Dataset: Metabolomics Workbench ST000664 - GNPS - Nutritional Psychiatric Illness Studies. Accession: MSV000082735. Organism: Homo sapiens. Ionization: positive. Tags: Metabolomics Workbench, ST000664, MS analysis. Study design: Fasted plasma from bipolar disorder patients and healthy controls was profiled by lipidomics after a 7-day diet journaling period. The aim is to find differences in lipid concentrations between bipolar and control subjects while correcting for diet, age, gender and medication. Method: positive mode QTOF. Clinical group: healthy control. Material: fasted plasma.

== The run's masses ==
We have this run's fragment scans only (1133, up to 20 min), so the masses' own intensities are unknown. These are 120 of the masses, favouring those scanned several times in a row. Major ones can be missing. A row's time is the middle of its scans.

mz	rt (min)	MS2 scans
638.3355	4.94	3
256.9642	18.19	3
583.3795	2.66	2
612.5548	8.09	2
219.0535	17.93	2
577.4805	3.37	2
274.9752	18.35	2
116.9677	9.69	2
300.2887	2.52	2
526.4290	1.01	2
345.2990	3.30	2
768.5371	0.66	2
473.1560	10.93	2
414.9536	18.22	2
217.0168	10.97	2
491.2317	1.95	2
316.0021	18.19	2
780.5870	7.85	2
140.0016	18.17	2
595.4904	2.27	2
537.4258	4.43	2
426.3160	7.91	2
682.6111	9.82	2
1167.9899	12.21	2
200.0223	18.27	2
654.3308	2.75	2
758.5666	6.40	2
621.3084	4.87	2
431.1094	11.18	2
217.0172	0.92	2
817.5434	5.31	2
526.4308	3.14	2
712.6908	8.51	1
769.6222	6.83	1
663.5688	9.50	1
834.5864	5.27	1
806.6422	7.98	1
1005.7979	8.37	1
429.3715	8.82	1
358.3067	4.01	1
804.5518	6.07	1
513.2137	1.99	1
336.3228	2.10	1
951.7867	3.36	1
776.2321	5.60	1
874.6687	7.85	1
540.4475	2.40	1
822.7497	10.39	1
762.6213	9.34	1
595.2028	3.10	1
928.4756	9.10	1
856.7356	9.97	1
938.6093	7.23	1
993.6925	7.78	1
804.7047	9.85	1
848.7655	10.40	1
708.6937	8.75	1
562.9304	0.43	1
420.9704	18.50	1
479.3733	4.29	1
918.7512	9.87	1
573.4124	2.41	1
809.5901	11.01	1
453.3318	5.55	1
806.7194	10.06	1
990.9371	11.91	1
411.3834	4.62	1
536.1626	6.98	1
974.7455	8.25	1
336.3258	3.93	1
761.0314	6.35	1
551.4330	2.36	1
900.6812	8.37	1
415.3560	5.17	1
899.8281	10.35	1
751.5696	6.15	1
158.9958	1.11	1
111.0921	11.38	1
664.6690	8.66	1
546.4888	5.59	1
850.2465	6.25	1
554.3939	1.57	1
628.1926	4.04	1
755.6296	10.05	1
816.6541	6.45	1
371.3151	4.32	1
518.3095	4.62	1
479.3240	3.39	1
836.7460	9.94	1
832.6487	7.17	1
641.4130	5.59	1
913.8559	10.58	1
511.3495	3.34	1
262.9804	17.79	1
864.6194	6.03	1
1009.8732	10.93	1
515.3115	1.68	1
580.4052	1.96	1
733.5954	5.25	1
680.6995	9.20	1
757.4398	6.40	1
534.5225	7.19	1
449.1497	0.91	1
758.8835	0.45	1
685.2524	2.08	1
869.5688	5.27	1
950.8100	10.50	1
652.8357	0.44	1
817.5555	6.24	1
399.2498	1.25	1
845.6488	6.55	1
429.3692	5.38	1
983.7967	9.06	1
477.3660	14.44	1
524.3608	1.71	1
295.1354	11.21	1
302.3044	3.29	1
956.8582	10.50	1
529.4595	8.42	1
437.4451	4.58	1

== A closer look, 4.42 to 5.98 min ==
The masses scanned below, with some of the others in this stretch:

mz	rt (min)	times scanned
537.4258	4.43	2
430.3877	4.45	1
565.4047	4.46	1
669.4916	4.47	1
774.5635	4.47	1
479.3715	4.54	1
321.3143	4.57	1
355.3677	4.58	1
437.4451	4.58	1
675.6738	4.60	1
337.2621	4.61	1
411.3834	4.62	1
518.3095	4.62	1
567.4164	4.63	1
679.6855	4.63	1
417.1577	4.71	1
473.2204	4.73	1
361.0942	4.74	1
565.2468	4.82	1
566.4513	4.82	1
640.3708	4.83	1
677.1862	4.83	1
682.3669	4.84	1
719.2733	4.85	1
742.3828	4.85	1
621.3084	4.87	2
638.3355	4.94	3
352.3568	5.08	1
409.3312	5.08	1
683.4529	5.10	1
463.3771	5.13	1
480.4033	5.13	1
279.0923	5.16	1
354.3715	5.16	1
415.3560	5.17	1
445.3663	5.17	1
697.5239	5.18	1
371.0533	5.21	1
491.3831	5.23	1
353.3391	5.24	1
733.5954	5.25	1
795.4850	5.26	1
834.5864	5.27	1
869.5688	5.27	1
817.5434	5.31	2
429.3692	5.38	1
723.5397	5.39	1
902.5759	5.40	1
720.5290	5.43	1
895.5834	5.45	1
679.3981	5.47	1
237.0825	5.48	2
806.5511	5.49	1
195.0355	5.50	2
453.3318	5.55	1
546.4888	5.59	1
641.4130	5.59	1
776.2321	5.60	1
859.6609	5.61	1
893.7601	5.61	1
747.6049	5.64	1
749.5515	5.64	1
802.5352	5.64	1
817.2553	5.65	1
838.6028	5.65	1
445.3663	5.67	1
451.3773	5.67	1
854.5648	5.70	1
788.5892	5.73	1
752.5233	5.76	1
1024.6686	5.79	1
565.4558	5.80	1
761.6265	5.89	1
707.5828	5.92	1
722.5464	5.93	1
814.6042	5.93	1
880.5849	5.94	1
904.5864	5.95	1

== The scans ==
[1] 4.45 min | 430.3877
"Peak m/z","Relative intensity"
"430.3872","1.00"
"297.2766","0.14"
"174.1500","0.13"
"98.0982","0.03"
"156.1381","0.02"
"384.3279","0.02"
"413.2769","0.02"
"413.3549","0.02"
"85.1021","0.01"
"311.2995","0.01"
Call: Small ions: 174.1500 C9H20NO2+, 85.1021 C6H13+. No formula scored well. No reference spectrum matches.

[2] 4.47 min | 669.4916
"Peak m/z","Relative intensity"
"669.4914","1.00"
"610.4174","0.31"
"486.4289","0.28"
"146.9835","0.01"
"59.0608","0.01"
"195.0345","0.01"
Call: Best ion formula, uncertain: C35H71N2NaO6P+.

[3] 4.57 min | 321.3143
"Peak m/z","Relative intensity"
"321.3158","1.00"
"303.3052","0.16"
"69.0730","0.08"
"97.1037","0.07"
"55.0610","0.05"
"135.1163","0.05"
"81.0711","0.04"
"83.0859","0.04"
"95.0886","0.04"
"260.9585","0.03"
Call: Composition C22H41O+; not identified further. A better scan would help confirm this.

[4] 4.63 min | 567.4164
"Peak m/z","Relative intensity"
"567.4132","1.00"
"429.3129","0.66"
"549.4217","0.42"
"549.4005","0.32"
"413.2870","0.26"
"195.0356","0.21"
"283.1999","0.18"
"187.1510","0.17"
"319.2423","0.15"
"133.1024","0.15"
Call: No formula scored well. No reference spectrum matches.

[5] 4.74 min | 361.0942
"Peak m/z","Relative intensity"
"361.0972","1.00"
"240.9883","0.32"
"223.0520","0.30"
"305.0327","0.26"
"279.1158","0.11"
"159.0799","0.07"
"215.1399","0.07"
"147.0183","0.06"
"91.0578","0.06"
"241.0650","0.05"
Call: Precursor loses C4H8 to 305.0327. No formula scored well. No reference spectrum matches.

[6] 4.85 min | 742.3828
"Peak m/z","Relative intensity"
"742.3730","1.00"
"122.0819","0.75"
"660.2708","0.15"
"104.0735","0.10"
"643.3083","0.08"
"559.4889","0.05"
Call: Small ions: 122.0819 C4H12NO3+. Formula candidates: C33H60NO17+ 0.18. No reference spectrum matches.

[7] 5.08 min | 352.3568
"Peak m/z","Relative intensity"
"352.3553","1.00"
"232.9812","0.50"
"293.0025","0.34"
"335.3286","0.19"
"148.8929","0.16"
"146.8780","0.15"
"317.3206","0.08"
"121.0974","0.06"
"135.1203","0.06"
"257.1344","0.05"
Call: Precursor loses H2O + NH3 to 317.3206. Small ions: 121.0974 C4H13N2O2+. No formula scored well. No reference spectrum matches.

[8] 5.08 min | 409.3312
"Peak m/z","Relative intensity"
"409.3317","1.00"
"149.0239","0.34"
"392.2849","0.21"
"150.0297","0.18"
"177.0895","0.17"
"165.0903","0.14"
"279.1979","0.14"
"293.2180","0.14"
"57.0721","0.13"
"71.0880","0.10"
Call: Best ion formula, uncertain: C25H45O4+. A better scan would help confirm this.

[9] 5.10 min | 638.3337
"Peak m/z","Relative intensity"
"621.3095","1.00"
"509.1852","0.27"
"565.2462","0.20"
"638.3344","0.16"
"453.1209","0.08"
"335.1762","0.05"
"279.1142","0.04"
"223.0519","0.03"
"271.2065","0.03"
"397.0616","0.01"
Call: Best ion formula, uncertain: C33H54NO7P2+.
Fragment ions:
- m/z 638.3344 C33H54NO7P2+ (precursor)
- m/z 621.3095 C33H51O7P2+ (loss of NH3)
- m/z 565.2462 C29H43O7P2+ (loss of C4H11N)
- m/z 509.1852 C25H35O7P2+
- m/z 453.1209 C21H27O7P2+
Possible structures for C33H50O7P2 [M+NH4]+ (probability):
- CC(C)(C)c1ccc(OP2OCC3(CO2)COP(=O)(Oc2ccc(C(C)(C)C)cc2C(C)(C)C)OC3)c(C(C)(C)C)c1, p=39%
- something else, p=61%

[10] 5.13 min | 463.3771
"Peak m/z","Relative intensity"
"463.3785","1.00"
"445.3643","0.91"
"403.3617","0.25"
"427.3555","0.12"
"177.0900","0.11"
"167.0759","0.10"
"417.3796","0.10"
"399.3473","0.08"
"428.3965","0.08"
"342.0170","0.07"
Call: Best ion formula, uncertain: C29H51O4+.

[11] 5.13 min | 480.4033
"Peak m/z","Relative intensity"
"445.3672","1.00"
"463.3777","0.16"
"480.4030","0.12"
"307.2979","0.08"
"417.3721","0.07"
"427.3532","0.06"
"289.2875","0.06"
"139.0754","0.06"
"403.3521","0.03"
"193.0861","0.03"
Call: Likely formula C29H50O4 ([M+NH4]+, ion C29H54NO4+).
Fragment ions:
- m/z 480.4030 C29H54NO4+ (precursor)
- m/z 463.3777 C29H51O4+ (loss of NH3)
- m/z 445.3672 C29H49O3+ (loss of H2O + NH3)
- m/z 417.3721 C28H49O2+ (loss of CH5NO2)
- m/z 139.0754 C8H11O2+
Possible structures for C29H50O4 [M+NH4]+ (probability):
- Alpha-Tocospiro A, CC(=O)C1(O)C(C)=C(C)C(=O)C12CCC(C)(CCCC(C)CCCC(C)CCCC(C)C)O2, p=19%
- CC1=C(C)C(=O)C2(CCC(C)(O)CCCC(C)CCCC(C)CCCC(C)C)OC2(C)C1=O, p=12%
- CC(=O)C12OC(C)(CCCC(C)CCCC(C)CCCC(C)C)CCC1(O)C(=O)C(C)=C2C, p=7%
- something else, p=62%

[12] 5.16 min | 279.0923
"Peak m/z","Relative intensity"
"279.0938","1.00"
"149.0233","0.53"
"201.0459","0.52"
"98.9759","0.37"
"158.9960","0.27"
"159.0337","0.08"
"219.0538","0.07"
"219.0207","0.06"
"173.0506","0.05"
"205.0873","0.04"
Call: Composition C18H16OP+; not identified further.

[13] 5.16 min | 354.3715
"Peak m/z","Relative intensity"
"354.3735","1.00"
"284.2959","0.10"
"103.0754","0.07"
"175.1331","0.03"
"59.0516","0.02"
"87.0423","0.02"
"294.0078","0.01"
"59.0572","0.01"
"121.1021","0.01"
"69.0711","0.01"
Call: Likely formula C23H47NO ([M+H]+, ion C23H48NO+).

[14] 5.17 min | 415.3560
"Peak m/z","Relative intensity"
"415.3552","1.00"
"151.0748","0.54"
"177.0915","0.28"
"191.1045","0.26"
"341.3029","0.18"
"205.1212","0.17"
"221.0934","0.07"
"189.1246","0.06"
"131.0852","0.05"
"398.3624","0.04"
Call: Best ion formula, uncertain: C28H47O2+. A better scan would help confirm this.
Fragment ions:
- m/z 415.3552 C28H47O2+ (precursor)
- m/z 177.0915 C11H13O2+
- m/z 151.0748 C9H11O2+
- m/z 131.0852 C10H11+
Possible structures for C28H46O2 [M+H]+ (probability):
- CC(C)=CCCC(C)CCCC(C)CCCC1(C)CCc2cc(O)c(C)c(C)c2O1, p=11%
- CC(C)=CCCC(C)CCCC(C)CCCC1(C)CCc2c(C)c(O)cc(C)c2O1, p=10%
- CC(=CCCC(C)CCCC1(C)CCc2c(C)c(O)cc(C)c2O1)CCCC(C)C, p=9%
- CC(=CCCC(C)CCCC1(C)CCc2cc(O)c(C)c(C)c2O1)CCCC(C)C, p=9%
- CC(=CCCC1(C)CCc2cc(O)c(C)c(C)c2O1)CCCC(C)CCCC(C)C, p=7%
- something else, p=54%

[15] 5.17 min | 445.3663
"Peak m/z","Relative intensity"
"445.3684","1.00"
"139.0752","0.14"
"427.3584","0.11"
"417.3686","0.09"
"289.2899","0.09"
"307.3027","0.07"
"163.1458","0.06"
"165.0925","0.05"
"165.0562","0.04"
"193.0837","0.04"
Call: Best ion formula, uncertain: C29H49O3+. A better scan would help confirm this.

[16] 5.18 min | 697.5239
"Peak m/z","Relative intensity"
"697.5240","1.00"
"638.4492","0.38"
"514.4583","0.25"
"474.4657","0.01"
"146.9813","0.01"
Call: Composition C37H75N2NaO6P+; not identified further.

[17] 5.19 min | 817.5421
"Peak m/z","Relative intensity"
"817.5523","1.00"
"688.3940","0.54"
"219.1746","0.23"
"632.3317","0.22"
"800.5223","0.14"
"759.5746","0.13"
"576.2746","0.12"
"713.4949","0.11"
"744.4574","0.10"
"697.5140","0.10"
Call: Precursor loses NH3 to 800.5223. No formula scored well. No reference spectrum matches.

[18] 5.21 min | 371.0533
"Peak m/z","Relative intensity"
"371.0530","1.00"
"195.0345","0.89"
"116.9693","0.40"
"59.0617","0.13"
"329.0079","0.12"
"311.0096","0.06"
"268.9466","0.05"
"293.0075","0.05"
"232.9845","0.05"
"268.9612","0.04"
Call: Reads as metal adduct ion. A better scan would help confirm this.

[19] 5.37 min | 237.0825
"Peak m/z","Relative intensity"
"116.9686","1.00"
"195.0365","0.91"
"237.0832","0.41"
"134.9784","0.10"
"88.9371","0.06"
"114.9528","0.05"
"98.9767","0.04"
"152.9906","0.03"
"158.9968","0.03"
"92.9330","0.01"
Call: Reads as inorganic or metal-containing ion.

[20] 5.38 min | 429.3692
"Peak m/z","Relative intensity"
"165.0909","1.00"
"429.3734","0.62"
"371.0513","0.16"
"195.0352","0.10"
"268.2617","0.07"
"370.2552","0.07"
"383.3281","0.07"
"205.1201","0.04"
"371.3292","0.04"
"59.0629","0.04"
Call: Best ion formula, uncertain: C29H49O2+. A better scan would help confirm this.
Fragment ions:
- m/z 429.3734 C29H49O2+ (precursor)
- m/z 165.0909 C10H13O2+

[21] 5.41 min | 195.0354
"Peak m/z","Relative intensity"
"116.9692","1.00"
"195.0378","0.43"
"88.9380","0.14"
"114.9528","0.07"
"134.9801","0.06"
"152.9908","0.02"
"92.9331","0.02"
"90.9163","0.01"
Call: Reads as inorganic or metal-containing ion.

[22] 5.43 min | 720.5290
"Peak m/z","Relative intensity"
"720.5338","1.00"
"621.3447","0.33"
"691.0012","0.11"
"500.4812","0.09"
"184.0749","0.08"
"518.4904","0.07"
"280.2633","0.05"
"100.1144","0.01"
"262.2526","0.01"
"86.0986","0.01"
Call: Best ion formula, uncertain: C42H75NO6P+. This ion alone may not settle the call.

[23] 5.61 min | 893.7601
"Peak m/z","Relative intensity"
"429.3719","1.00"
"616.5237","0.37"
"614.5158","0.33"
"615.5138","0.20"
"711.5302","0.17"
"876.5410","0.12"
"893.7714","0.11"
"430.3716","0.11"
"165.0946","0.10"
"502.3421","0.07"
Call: Best ion formula, uncertain: C58H101O6+. This ion alone may not settle the call.
Fragment ions:
- m/z 893.7714 C58H101O6+ (precursor)
- m/z 616.5237 C43H68O2+•
- m/z 429.3719 C29H49O2+

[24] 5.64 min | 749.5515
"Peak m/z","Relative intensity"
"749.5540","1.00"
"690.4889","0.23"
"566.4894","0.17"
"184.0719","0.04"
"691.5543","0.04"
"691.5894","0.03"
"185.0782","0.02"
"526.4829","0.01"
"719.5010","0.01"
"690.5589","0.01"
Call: Composition C41H79N2NaO6P+; not identified further.

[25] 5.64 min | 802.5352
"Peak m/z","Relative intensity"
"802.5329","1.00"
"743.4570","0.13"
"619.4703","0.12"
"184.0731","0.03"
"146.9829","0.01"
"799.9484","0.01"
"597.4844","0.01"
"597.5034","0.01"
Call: Best ion formula, uncertain: C44H78NNaO8P+. Likely class: Glycerophospholipids.
Fragment ions:
- m/z 802.5329 C44H78NNaO8P+ (precursor)
- m/z 146.9829 C2H5NaO4P+

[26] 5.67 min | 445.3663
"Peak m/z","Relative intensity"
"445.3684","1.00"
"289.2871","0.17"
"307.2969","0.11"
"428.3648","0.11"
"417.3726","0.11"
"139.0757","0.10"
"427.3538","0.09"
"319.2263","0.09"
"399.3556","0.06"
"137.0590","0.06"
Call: Best ion formula, uncertain: C29H49O3+. A better scan would help confirm this.

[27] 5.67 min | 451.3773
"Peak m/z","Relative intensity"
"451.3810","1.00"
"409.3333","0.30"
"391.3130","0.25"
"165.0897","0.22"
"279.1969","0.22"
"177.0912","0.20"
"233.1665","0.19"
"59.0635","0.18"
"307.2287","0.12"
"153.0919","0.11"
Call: Precursor loses C3H6 to 409.3333. Small ions: 153.0919 C9H13O2+. No formula scored well. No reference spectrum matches.

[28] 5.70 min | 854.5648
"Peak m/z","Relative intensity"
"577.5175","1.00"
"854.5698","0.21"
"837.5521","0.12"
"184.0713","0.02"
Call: A weak lead: PI 34:1, C43H81O13P, [M+NH4]+.
Fragment ions:
- m/z 854.5698 C43H85NO13P+ (precursor)
- m/z 837.5521 C43H82O13P+ (loss of NH3)
- m/z 577.5175 C37H69O4+

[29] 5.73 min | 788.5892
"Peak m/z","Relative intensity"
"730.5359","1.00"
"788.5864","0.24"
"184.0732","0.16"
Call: Best ion formula, uncertain: C42H83N3O8P+.
Fragment ions:
- m/z 788.5864 C42H83N3O8P+ (precursor)
- m/z 730.5359 C40H77NO8P+ (loss of C2H6N2)
- m/z 184.0732 C5H15NO4P+
Possible structures for C42H82N3O8P [M+H]+ (probability):
- CCCCCCCCCCCCCCCC(=O)OCC(COP(=O)([O-])OCC[N+](C)(C)C)OC(=O)CCCCCCCCCCCCC1(CCCC)N=N1, p=14%
- CCCCCCCCCCCCCCCCCC(=O)OCC(COP(=O)([O-])OCC[N+](C)(C)C)OC(=O)CCCCCCCCCCC1(CCCC)N=N1, p=5%
- CCCCCCCCCCCCCCCCCC(=O)OCC(COP(=O)([O-])OCC[N+](C)(C)C)OC(=O)CCCCC1(CCCCCCCCCC)N=N1, p=3%
- something else, p=78%

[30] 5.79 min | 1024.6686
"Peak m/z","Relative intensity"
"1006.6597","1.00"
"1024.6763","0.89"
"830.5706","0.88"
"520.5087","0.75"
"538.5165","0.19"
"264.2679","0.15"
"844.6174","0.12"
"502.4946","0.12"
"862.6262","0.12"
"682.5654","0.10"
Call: Composition C52H98NO18+; not identified further. A better scan would help confirm this.

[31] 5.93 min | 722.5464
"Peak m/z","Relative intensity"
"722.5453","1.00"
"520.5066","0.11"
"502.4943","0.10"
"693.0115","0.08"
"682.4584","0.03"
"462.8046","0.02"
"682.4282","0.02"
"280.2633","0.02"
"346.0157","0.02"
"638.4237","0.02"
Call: Best ion formula, uncertain: C40H78NNaO6P+. This ion alone may not settle the call.
Fragment ions:
- m/z 722.5453 C40H78NNaO6P+ (precursor)
- m/z 520.5066 C32H67NNaO2+
- m/z 502.4943 C32H65NNaO+
- m/z 280.2633 C18H34NO+

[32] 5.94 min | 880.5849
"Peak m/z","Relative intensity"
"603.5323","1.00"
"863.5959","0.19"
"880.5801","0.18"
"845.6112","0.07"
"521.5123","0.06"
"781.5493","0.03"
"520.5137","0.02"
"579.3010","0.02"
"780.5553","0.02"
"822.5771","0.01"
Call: PI 36:2, C45H83O13P, [M+NH4]+; phosphatidylinositol by its class-specific fragments. Only the total of carbons and double bonds is known.
Fragment ions:
- m/z 603.5323 C39H71O4+

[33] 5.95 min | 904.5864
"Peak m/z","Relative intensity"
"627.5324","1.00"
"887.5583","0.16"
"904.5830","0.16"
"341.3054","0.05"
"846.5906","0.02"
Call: Likely formula C47H83O13P ([M+NH4]+, ion C47H87NO13P+).
Fragment ions:
- m/z 904.5830 C47H87NO13P+ (precursor)
- m/z 627.5324 C41H71O4+
- m/z 341.3054 C21H41O3+

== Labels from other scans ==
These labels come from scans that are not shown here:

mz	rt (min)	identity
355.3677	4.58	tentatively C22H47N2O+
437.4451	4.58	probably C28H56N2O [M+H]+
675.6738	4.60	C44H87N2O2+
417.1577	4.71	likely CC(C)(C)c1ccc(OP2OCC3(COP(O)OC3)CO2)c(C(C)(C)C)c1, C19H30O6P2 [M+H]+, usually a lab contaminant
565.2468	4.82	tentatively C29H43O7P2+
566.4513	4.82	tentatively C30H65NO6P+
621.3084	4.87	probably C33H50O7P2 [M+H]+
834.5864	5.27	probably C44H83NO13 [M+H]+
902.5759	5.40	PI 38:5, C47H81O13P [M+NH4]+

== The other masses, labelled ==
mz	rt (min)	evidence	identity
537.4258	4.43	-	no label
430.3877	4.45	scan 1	no label
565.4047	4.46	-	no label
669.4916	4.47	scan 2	tentatively C35H71N2NaO6P+
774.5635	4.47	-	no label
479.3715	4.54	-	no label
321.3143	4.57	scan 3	probably C22H41O+
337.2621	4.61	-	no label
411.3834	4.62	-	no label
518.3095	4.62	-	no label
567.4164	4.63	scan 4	no label
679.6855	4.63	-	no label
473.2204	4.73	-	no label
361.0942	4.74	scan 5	no label
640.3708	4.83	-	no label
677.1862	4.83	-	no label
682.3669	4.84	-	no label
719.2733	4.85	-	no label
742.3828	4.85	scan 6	no label
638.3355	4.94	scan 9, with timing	probably [M+NH4]+ of the molecule that gives 621.3084 (C33H50O7P2)
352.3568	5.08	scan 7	no label
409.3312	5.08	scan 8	tentatively C25H45O4+
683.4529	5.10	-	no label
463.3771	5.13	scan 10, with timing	probably [M+H]+ of the molecule that gives 480.4033 (C29H50O4)
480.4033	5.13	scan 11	probably C29H50O4 [M+NH4]+
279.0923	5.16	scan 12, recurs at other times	probably C18H16OP+ (perhaps background, or a peak's tail)
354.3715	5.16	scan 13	probably C23H47NO [M+H]+
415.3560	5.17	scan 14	tentatively C28H47O2+
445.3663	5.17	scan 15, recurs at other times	tentatively C29H49O3+ (perhaps background, or a peak's tail)
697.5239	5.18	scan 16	probably C37H75N2NaO6P+
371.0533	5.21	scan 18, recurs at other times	probably a metal adduct ion (perhaps background, or a peak's tail)
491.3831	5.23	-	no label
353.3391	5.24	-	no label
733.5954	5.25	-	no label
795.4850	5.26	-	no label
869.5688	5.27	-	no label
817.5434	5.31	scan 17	no label
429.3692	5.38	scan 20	tentatively C29H49O2+
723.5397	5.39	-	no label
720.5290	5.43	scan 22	tentatively C42H75NO6P+
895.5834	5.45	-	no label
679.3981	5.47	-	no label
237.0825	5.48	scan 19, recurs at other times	probably an inorganic or metal-containing ion (perhaps background, or a peak's tail)
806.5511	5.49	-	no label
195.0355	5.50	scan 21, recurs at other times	probably an inorganic or metal-containing ion (perhaps background, or a peak's tail)
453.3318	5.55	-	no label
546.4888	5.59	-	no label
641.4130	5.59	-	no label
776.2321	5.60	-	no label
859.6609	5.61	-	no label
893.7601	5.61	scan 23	tentatively C58H101O6+
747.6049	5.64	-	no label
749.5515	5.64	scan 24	probably C41H79N2NaO6P+
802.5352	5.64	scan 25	tentatively C44H78NNaO8P+
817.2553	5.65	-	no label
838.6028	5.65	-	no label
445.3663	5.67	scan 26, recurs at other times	tentatively C29H49O3+ (perhaps background, or a peak's tail)
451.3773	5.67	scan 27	no label
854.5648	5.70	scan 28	tentatively PI 34:1, C43H81O13P [M+NH4]+
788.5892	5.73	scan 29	tentatively C42H83N3O8P+
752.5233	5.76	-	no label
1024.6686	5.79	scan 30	probably C52H98NO18+
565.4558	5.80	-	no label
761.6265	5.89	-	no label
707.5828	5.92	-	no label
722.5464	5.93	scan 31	tentatively C40H78NNaO6P+
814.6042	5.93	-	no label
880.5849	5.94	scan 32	PI 36:2, C45H83O13P [M+NH4]+
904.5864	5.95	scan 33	probably C47H83O13P [M+NH4]+

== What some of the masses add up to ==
- At 4.87 min, 2 masses probably come from one molecule, C33H50O7P2: 621.3084 [M+H]+ and 638.3355 [M+NH4]+.
- At 5.13 min, 2 masses probably come from one molecule, C29H50O4: 480.4033 [M+NH4]+ and 463.3771 [M+H]+.